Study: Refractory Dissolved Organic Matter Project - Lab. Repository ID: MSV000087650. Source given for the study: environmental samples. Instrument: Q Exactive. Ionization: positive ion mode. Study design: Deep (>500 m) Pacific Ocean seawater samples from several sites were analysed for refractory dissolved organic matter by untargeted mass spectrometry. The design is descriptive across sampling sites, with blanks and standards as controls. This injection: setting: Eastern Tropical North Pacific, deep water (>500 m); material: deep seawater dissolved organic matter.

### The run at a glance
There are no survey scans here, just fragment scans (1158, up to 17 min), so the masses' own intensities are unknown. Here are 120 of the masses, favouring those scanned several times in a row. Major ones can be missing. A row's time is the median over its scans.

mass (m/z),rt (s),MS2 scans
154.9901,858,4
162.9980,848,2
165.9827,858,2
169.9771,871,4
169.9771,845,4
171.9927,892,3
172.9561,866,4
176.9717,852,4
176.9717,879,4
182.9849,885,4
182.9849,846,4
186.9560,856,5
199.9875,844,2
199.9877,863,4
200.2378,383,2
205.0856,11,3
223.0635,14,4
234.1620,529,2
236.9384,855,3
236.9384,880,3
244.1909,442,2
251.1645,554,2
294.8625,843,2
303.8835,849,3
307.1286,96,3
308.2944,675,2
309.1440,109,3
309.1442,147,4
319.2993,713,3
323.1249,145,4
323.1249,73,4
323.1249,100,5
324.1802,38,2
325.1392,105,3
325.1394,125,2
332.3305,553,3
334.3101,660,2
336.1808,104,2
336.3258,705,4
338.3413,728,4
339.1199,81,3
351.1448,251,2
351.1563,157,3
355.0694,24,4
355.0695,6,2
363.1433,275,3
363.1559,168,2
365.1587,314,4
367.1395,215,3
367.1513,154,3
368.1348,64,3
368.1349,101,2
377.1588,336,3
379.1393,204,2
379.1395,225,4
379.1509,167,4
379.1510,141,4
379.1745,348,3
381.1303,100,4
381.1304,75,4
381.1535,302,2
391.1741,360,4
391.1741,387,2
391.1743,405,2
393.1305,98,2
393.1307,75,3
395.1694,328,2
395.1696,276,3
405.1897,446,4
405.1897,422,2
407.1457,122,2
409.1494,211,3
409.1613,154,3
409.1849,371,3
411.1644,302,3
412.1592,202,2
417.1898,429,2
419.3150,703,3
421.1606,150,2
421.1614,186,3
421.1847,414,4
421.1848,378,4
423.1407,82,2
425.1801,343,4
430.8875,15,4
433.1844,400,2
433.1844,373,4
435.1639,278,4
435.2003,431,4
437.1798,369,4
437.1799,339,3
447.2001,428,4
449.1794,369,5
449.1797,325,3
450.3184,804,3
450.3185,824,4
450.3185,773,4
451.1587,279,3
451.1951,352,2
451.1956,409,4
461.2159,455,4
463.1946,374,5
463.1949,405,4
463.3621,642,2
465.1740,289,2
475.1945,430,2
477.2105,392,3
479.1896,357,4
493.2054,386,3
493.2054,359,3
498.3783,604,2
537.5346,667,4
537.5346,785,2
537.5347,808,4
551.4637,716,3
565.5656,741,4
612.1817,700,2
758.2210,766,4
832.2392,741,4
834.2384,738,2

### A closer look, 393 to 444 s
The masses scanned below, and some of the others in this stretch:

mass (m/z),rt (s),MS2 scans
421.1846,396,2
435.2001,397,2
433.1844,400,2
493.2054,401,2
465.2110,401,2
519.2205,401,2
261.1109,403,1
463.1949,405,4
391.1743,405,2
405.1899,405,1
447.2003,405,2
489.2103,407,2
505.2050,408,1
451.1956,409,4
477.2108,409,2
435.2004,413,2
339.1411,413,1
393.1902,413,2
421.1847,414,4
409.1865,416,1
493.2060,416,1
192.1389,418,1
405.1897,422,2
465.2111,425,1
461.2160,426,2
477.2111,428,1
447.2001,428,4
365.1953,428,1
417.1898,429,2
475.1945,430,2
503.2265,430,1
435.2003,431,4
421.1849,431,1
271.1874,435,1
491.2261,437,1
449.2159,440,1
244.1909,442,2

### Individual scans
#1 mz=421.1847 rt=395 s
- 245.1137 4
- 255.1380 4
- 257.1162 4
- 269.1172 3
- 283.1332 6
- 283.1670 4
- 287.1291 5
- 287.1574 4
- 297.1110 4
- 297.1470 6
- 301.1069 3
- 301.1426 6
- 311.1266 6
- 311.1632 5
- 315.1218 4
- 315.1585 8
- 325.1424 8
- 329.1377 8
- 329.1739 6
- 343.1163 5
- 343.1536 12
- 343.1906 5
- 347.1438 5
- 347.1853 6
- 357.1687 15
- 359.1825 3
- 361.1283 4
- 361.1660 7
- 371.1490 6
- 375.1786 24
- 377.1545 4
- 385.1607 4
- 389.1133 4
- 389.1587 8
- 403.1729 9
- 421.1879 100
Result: Mass differences fit H2O to 403.1729, CH4O to 389.1587, CH2O2 to 375.1786, CH2O2 + H2O to 357.1687. Ranked ion formulas (unconfirmed): C23H25N4O4+, score 0.13.

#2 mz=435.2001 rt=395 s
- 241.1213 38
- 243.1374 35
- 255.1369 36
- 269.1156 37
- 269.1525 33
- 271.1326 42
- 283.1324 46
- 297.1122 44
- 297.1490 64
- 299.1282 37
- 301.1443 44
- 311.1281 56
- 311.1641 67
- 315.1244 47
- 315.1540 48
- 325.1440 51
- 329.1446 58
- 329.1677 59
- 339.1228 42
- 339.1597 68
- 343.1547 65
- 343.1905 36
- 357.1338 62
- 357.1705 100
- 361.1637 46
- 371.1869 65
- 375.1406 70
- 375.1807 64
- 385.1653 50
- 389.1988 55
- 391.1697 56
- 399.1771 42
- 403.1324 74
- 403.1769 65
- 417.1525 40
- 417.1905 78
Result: The ion is C23H31O8+. A better scan would help confirm this.

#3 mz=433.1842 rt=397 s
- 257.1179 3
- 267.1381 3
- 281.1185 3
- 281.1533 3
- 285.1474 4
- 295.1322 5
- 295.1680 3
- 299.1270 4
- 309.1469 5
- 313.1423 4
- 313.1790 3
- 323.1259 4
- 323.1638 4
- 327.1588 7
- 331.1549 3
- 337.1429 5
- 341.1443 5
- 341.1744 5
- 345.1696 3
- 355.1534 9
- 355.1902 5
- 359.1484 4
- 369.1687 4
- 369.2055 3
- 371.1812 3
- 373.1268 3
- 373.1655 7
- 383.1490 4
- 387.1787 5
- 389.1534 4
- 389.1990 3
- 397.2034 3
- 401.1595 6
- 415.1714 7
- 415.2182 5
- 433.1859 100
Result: Ion C23H29O8+, likely [M+H]+ of C23H28O8; structure open.
Peak assignments:
- 281.1533: C19H21O2+ (loss of C4H8O6)
- 285.1474: C18H21O3+ (loss of C5H8O5)
- 295.1322: C19H19O3+ (loss of C4H10O5)
- 295.1680: C20H23O2+ (loss of C3H6O6)
- 299.1270: C18H19O4+ (loss of C5H10O4)
- 309.1469: C20H21O3+ (loss of C3H8O5)
- 313.1423: C19H21O4+ (loss of C4H8O4)
- 313.1790: C20H25O3+ (loss of C3H4O5)
- 323.1259: C20H19O4+
- 323.1638: C21H23O3+ (loss of C2H6O5)
- 327.1588: C20H23O4+ (loss of C3H6O4)
- 337.1429: C21H21O4+
- 341.1744: C21H25O4+ (loss of C2H4O4)
- 345.1696: C20H25O5+ (loss of C3H4O3)
- 355.1534: C21H23O5+ (loss of C2H6O3)
- 355.1902: C22H27O4+ (loss of CH2O4)
- 359.1484: C20H23O6+ (loss of C3H6O2)
- 369.1687: C22H25O5+ (loss of CH2O2 + H2O)
- 373.1268: C20H21O7+ (loss of C3H8O)
- 383.1490: C22H23O6+
- 387.1787: C22H27O6+ (loss of CH2O2)
- 401.1595: C22H25O7+ (loss of CH4O)
- 433.1859: precursor

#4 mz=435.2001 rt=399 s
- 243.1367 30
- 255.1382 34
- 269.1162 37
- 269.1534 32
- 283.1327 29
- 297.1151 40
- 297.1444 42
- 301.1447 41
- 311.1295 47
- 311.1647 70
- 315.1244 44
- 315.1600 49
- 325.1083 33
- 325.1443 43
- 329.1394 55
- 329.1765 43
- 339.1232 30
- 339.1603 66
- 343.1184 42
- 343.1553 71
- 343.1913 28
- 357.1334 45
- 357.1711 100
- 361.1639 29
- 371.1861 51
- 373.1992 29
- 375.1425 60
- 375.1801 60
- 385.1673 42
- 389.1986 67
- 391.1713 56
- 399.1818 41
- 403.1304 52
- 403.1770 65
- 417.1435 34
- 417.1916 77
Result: The ion is C23H31O8+. A better scan would help confirm this.

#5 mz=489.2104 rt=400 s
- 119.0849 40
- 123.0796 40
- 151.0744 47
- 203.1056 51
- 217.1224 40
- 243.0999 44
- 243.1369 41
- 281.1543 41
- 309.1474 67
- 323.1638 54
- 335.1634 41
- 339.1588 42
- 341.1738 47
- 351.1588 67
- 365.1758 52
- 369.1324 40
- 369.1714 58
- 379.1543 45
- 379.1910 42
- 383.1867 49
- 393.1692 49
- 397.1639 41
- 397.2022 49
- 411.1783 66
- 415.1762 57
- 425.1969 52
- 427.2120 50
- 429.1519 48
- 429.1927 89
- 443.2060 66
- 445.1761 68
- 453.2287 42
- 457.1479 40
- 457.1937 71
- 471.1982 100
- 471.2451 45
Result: Ion C26H33O9+, likely [M+H]+ of C26H32O9; structure open.
Candidates for C26H32O9 [M+H]+, with the chance of each:
- 28% Terretonin, C=C1CC2(O)C3(C)CCC(=O)C(C)(C)C3=C(O)C(=O)C2(C)C2C(=O)OC(C)(C(=O)OC)C(=O)C12C
- 5% COC(=O)C12C3C4OC(=O)C3(C)CC3=C(C)C5=C(CC(OC1(O)C(C)O4)C32C)C(C)(C)OC(=O)C5
- 67% not listed
Peak assignments:
- 119.0849: C9H11+
- 123.0796: C8H11O+
- 151.0744: C9H11O2+
- 203.1056: C13H15O2+
- 217.1224: C14H17O2+
- 243.0999: C15H15O3+
- 243.1369: C16H19O2+
- 309.1474: C20H21O3+ (loss of C6H12O6)
- 323.1638: C21H23O3+ (loss of C5H10O6)
- 335.1634: C22H23O3+ (loss of C4H10O6)
- 339.1588: C21H23O4+ (loss of C5H10O5)
- 341.1738: C21H25O4+ (loss of C5H8O5)
- 351.1588: C22H23O4+ (loss of C4H10O5)
- 369.1324: C21H21O6+ (loss of C5H12O3)
- 393.1692: C24H25O5+
- 397.1639: C23H25O6+ (loss of C3H8O3)
- 411.1783: C24H27O6+ (loss of C2H6O3)
- 429.1519: C23H25O8+ (loss of C3H8O)
- 443.2060: C25H31O7+ (loss of CH2O2)
- 471.1982: C26H31O8+ (loss of H2O)

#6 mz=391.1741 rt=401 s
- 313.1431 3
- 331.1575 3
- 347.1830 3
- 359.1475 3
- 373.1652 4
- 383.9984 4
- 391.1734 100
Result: Ion C21H27O7+, likely [M+H]+ of C21H26O7; structure open.

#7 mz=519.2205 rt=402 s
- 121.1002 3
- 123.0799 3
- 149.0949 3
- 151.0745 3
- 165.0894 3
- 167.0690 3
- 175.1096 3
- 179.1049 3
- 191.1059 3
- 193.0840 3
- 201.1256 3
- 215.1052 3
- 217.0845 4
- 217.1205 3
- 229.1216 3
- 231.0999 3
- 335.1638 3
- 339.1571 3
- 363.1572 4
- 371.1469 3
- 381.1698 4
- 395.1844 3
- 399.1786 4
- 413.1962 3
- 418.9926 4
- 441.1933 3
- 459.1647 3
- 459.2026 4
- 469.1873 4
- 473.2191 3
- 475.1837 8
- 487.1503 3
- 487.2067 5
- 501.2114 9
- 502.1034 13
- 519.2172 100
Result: Mass differences fit C6H12O6 to 339.1571. By mass alone: 123.0799 C8H11O+, 121.1002 C9H13+.

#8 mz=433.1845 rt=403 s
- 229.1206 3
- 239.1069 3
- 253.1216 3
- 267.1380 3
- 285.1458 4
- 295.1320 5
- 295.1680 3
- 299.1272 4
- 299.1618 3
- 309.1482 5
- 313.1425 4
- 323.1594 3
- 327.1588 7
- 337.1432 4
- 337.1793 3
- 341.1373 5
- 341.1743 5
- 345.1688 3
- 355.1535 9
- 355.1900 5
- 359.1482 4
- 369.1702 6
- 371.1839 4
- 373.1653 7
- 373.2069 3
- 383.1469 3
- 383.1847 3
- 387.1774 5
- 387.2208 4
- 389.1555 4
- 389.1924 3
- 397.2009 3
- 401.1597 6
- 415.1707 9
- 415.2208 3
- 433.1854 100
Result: Ion C23H29O8+, likely [M+H]+ of C23H28O8; structure open.
Peak assignments:
- 229.1206: C15H17O2+
- 253.1216: C17H17O2+ (loss of C6H12O6)
- 267.1380: C18H19O2+ (loss of C5H10O6)
- 295.1320: C19H19O3+ (loss of C4H10O5)
- 295.1680: C20H23O2+ (loss of C3H6O6)
- 299.1272: C18H19O4+ (loss of C5H10O4)
- 299.1618: C19H23O3+ (loss of C4H6O5)
- 309.1482: C20H21O3+ (loss of C3H8O5)
- 313.1425: C19H21O4+ (loss of C4H8O4)
- 327.1588: C20H23O4+ (loss of C3H6O4)
- 337.1432: C21H21O4+
- 337.1793: C22H25O3+ (loss of CH4O5)
- 341.1373: C20H21O5+ (loss of C3H8O3)
- 341.1743: C21H25O4+ (loss of C2H4O4)
- 345.1688: C20H25O5+ (loss of C3H4O3)
- 355.1535: C21H23O5+ (loss of C2H6O3)
- 355.1900: C22H27O4+ (loss of CH2O4)
- 359.1482: C20H23O6+ (loss of C3H6O2)
- 371.1839: C22H27O5+ (loss of CH2O3)
- 383.1469: C22H23O6+
- 387.1774: C22H27O6+ (loss of CH2O2)
- 433.1854: precursor

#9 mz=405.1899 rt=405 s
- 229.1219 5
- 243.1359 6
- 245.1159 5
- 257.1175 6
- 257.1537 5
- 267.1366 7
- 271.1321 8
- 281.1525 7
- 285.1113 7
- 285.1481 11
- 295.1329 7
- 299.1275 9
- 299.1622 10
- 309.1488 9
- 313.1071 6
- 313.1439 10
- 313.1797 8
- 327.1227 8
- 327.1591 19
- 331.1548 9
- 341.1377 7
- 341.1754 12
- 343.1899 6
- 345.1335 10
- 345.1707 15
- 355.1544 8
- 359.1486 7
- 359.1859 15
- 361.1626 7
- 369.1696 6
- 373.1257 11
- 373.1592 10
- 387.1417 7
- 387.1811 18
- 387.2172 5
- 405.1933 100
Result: Mass differences fit C2H6O to 359.1486, C6H10O5 to 243.1359. Ranked ion formulas (unconfirmed): C23H25N4O3+, score 0.12.

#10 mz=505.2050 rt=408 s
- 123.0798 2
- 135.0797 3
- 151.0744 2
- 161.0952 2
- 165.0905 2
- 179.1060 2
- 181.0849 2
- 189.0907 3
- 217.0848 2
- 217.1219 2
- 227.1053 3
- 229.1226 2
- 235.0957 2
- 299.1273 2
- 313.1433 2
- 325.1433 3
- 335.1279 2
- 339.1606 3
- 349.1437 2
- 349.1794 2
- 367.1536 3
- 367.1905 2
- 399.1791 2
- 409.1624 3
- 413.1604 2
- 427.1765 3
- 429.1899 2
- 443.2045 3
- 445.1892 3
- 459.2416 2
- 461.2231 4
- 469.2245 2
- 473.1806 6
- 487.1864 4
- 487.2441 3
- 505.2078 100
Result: Ion formula probably C26H33O10+.
Peak assignments:
- 123.0798: C8H11O+
- 135.0797: C9H11O+
- 151.0744: C9H11O2+
- 161.0952: C11H13O+
- 165.0905: C10H13O2+
- 179.1060: C11H15O2+
- 181.0849: C10H13O3+
- 189.0907: C12H13O2+
- 217.0848: C13H13O3+
- 217.1219: C14H17O2+
- 227.1053: C15H15O2+
- 235.0957: C13H15O4+
- 299.1273: C18H19O4+
- 313.1433: C19H21O4+ (loss of C7H12O6)
- 325.1433: C20H21O4+ (loss of C6H12O6)
- 349.1794: C23H25O3+ (loss of C3H8O7)
- 367.1536: C22H23O5+ (loss of C4H10O5)
- 367.1905: C23H27O4+ (loss of C3H6O6)
- 399.1791: C23H27O6+ (loss of C3H6O4)
- 409.1624: C24H25O6+
- 429.1899: C24H29O7+ (loss of C2H4O3)
- 443.2045: C25H31O7+ (loss of CH2O3)
- 473.1806: C25H29O9+ (loss of CH4O)
- 505.2078: precursor

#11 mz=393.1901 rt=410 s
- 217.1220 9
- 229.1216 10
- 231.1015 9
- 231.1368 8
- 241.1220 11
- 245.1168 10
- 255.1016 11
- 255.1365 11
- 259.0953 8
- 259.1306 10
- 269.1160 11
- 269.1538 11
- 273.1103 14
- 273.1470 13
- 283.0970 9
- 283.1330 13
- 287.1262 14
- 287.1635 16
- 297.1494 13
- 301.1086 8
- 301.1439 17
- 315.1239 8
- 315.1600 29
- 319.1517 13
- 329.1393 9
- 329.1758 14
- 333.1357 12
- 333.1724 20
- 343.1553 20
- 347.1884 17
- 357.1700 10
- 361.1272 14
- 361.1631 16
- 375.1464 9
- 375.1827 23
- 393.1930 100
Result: The ion is C21H29O7+. A better scan would help confirm this.

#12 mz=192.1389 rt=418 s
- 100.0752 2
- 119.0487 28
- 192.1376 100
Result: The ion is C12H18NO+.
Peak assignments:
- 100.0752: C5H10NO+ (loss of C7H8)
- 119.0487: C8H7O+ (loss of C4H11N)
- 192.1376: precursor

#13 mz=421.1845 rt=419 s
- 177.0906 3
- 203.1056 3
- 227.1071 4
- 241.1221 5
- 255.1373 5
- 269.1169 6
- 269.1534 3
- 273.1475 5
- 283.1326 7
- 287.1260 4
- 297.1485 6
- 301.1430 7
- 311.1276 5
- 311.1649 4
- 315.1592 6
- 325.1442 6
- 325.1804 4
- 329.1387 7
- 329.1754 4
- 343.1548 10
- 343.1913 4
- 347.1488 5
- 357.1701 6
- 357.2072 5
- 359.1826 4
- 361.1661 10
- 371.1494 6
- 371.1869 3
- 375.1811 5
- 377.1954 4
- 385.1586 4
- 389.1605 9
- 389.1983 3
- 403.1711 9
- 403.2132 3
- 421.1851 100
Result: Ion C22H29O8+, likely [M+H]+ of C22H28O8; structure open.

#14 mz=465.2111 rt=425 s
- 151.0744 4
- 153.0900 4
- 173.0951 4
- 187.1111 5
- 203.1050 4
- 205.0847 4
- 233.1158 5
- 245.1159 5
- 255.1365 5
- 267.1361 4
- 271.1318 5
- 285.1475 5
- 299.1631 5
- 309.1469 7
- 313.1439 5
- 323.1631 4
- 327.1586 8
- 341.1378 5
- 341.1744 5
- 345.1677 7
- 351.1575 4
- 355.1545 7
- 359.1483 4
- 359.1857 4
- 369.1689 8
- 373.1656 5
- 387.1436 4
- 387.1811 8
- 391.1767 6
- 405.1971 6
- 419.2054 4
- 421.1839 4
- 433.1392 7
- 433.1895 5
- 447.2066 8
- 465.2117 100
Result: Ion formula probably C24H33O9+.
Peak assignments:
- 151.0744: C9H11O2+
- 153.0900: C9H13O2+
- 173.0951: C12H13O+
- 187.1111: C13H15O+
- 203.1050: C13H15O2+
- 205.0847: C12H13O3+
- 233.1158: C14H17O3+
- 245.1159: C15H17O3+
- 255.1365: C17H19O2+
- 267.1361: C18H19O2+ (loss of C6H14O7)
- 271.1318: C17H19O3+ (loss of C7H14O6)
- 285.1475: C18H21O3+ (loss of C6H12O6)
- 299.1631: C19H23O3+ (loss of C5H10O6)
- 323.1631: C21H23O3+
- 327.1586: C20H23O4+ (loss of C4H10O5)
- 341.1744: C21H25O4+ (loss of C3H8O5)
- 345.1677: C20H25O5+ (loss of C4H8O4)
- 351.1575: C22H23O4+
- 359.1483: C20H23O6+ (loss of C4H10O3)
- 369.1689: C22H25O5+
- 387.1436: C21H23O7+
- 419.2054: C23H31O7+ (loss of CH2O2)
- 421.1839: C22H29O8+ (loss of C2H4O)
- 465.2117: precursor

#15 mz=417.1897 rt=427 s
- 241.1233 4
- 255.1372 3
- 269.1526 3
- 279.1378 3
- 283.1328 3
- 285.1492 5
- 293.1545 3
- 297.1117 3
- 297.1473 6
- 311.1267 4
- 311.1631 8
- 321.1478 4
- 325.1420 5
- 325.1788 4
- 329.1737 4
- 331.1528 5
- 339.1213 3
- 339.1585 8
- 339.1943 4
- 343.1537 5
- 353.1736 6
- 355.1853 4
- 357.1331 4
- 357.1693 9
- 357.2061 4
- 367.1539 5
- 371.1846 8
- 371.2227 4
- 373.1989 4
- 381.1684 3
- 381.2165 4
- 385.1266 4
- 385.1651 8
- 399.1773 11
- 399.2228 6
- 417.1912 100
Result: Ion formula probably C23H29O7+. Another ion of the same compound would help confirm this.
Peak assignments:
- 255.1372: C17H19O2+ (loss of C6H10O5)
- 269.1526: C18H21O2+ (loss of C5H8O5)
- 279.1378: C19H19O2+ (loss of C4H10O5)
- 283.1328: C18H19O3+ (loss of C5H10O4)
- 297.1117: C18H17O4+ (loss of C5H12O3)
- 297.1473: C19H21O3+ (loss of C4H8O4)
- 311.1267: C19H19O4+ (loss of C4H10O3)
- 311.1631: C20H23O3+ (loss of C3H6O4)
- 321.1478: C21H21O3+
- 325.1420: C20H21O4+ (loss of C3H8O3)
- 325.1788: C21H25O3+ (loss of C2H4O4)
- 329.1737: C20H25O4+ (loss of C3H4O3)
- 331.1528: C19H23O5+ (loss of C4H6O2)
- 339.1213: C20H19O5+
- 339.1585: C21H23O4+ (loss of C2H6O3)
- 339.1943: C22H27O3+ (loss of CH2O4)
- 343.1537: C20H23O5+ (loss of C3H6O2)
- 353.1736: C22H25O4+ (loss of CH2O2 + H2O)
- 357.1331: C20H21O6+ (loss of C3H8O)
- 357.1693: C21H25O5+ (loss of C2H4O2)
- 367.1539: C22H23O5+
- 371.1846: C22H27O5+ (loss of CH2O2)
- 373.1989: C22H29O5+ (loss of CO2)
- 381.1684: C23H25O5+ (loss of 2 H2O)
- 399.1773: C23H27O6+ (loss of H2O)
- 417.1912: precursor

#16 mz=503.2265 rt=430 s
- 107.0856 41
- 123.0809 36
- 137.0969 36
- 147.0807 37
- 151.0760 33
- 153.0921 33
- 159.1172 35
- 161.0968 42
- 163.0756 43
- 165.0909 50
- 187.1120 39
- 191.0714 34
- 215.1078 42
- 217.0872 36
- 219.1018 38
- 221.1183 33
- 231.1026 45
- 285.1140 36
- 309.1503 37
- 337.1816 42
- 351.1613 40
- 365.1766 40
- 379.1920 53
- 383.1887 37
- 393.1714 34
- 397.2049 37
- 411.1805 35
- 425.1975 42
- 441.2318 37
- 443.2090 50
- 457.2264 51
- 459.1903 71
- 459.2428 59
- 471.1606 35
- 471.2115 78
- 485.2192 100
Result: Ion formula probably C27H35O9+. A better scan would help confirm this.

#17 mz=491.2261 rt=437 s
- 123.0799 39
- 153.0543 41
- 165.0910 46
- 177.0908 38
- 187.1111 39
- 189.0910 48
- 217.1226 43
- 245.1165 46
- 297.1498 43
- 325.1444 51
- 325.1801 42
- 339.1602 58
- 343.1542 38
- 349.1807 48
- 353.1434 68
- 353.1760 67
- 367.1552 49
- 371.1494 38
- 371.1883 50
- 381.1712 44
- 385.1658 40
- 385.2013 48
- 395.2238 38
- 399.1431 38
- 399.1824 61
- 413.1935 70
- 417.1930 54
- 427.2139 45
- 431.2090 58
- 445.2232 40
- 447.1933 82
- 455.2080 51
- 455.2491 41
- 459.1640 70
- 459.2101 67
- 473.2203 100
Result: Ion formula probably C26H35O9+. A better scan would help confirm this.

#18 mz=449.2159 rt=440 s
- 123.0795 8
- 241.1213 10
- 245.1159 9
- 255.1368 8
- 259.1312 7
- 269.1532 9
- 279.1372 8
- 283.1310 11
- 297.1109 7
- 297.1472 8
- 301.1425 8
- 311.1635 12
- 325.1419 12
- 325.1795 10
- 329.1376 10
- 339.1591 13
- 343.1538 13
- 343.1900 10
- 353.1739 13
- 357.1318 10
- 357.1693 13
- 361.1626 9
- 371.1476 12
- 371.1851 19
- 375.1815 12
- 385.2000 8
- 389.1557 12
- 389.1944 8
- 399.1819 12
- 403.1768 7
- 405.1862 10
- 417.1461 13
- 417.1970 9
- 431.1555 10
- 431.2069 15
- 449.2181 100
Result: The ion is C24H33O8+.
Peak assignments:
- 123.0795: C8H11O+
- 241.1213: C16H17O2+
- 245.1159: C15H17O3+
- 255.1368: C17H19O2+ (loss of C7H14O6)
- 259.1312: C16H19O3+ (loss of C8H14O5)
- 269.1532: C18H21O2+ (loss of C6H12O6)
- 283.1310: C18H19O3+ (loss of C6H14O5)
- 297.1472: C19H21O3+ (loss of C5H12O5)
- 301.1425: C18H21O4+ (loss of C6H12O4)
- 311.1635: C20H23O3+ (loss of C4H10O5)
- 325.1795: C21H25O3+ (loss of C3H8O5)
- 329.1376: C19H21O5+ (loss of C5H12O3)
- 339.1591: C21H23O4+
- 343.1538: C20H23O5+ (loss of C4H10O3)
- 343.1900: C21H27O4+ (loss of C3H6O4)
- 353.1739: C22H25O4+
- 357.1693: C21H25O5+ (loss of C3H8O3)
- 361.1626: C20H25O6+ (loss of C4H8O2)
- 371.1476: C21H23O6+
- 371.1851: C22H27O5+ (loss of C2H6O3)
- 385.2000: C23H29O5+ (loss of CH2O2 + H2O)
- 389.1944: C22H29O6+ (loss of C2H4O2)
- 449.2181: precursor

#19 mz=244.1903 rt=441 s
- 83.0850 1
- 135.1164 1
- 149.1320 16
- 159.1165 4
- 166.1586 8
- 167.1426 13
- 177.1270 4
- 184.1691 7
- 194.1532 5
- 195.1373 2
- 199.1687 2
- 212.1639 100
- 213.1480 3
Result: Ion C13H26NO3+, likely [M+H]+ of C13H25NO3; structure open.
Peak assignments:
- 149.1320: C11H17+
- 166.1586: C11H20N+ (loss of C2H6O3)
- 167.1426: C11H19O+ (loss of C2H7NO2)
- 177.1270: C12H17O+
- 184.1691: C11H22NO+ (loss of C2H4O2)
- 194.1532: C12H20NO+
- 212.1639: C12H22NO2+ (loss of CH4O)

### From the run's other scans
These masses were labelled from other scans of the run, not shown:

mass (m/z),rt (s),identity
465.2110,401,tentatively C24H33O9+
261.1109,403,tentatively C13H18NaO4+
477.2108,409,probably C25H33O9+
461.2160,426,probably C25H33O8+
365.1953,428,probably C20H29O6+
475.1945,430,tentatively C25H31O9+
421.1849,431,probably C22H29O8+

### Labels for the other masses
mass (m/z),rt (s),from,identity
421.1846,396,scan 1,unassigned
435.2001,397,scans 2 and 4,probably C23H31O8+
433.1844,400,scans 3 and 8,probably C23H28O8 [M+H]+
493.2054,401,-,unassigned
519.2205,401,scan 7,unassigned
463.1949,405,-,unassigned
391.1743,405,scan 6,probably C21H26O7 [M+H]+
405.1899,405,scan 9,unassigned
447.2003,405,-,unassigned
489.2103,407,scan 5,probably C26H32O9 [M+H]+
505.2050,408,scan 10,tentatively C26H33O10+
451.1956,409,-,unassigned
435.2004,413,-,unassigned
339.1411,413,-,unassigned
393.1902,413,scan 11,probably C21H29O7+
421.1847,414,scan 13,probably C22H28O8 [M+H]+
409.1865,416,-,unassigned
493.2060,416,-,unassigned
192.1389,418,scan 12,C12H18NO+
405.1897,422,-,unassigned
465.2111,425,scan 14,tentatively C24H33O9+
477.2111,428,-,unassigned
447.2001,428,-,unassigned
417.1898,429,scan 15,tentatively C23H29O7+
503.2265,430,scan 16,tentatively C27H35O9+
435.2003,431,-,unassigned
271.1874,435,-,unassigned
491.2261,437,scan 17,tentatively C26H35O9+
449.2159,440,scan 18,C24H33O8+
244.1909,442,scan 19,probably C13H25NO3 [M+H]+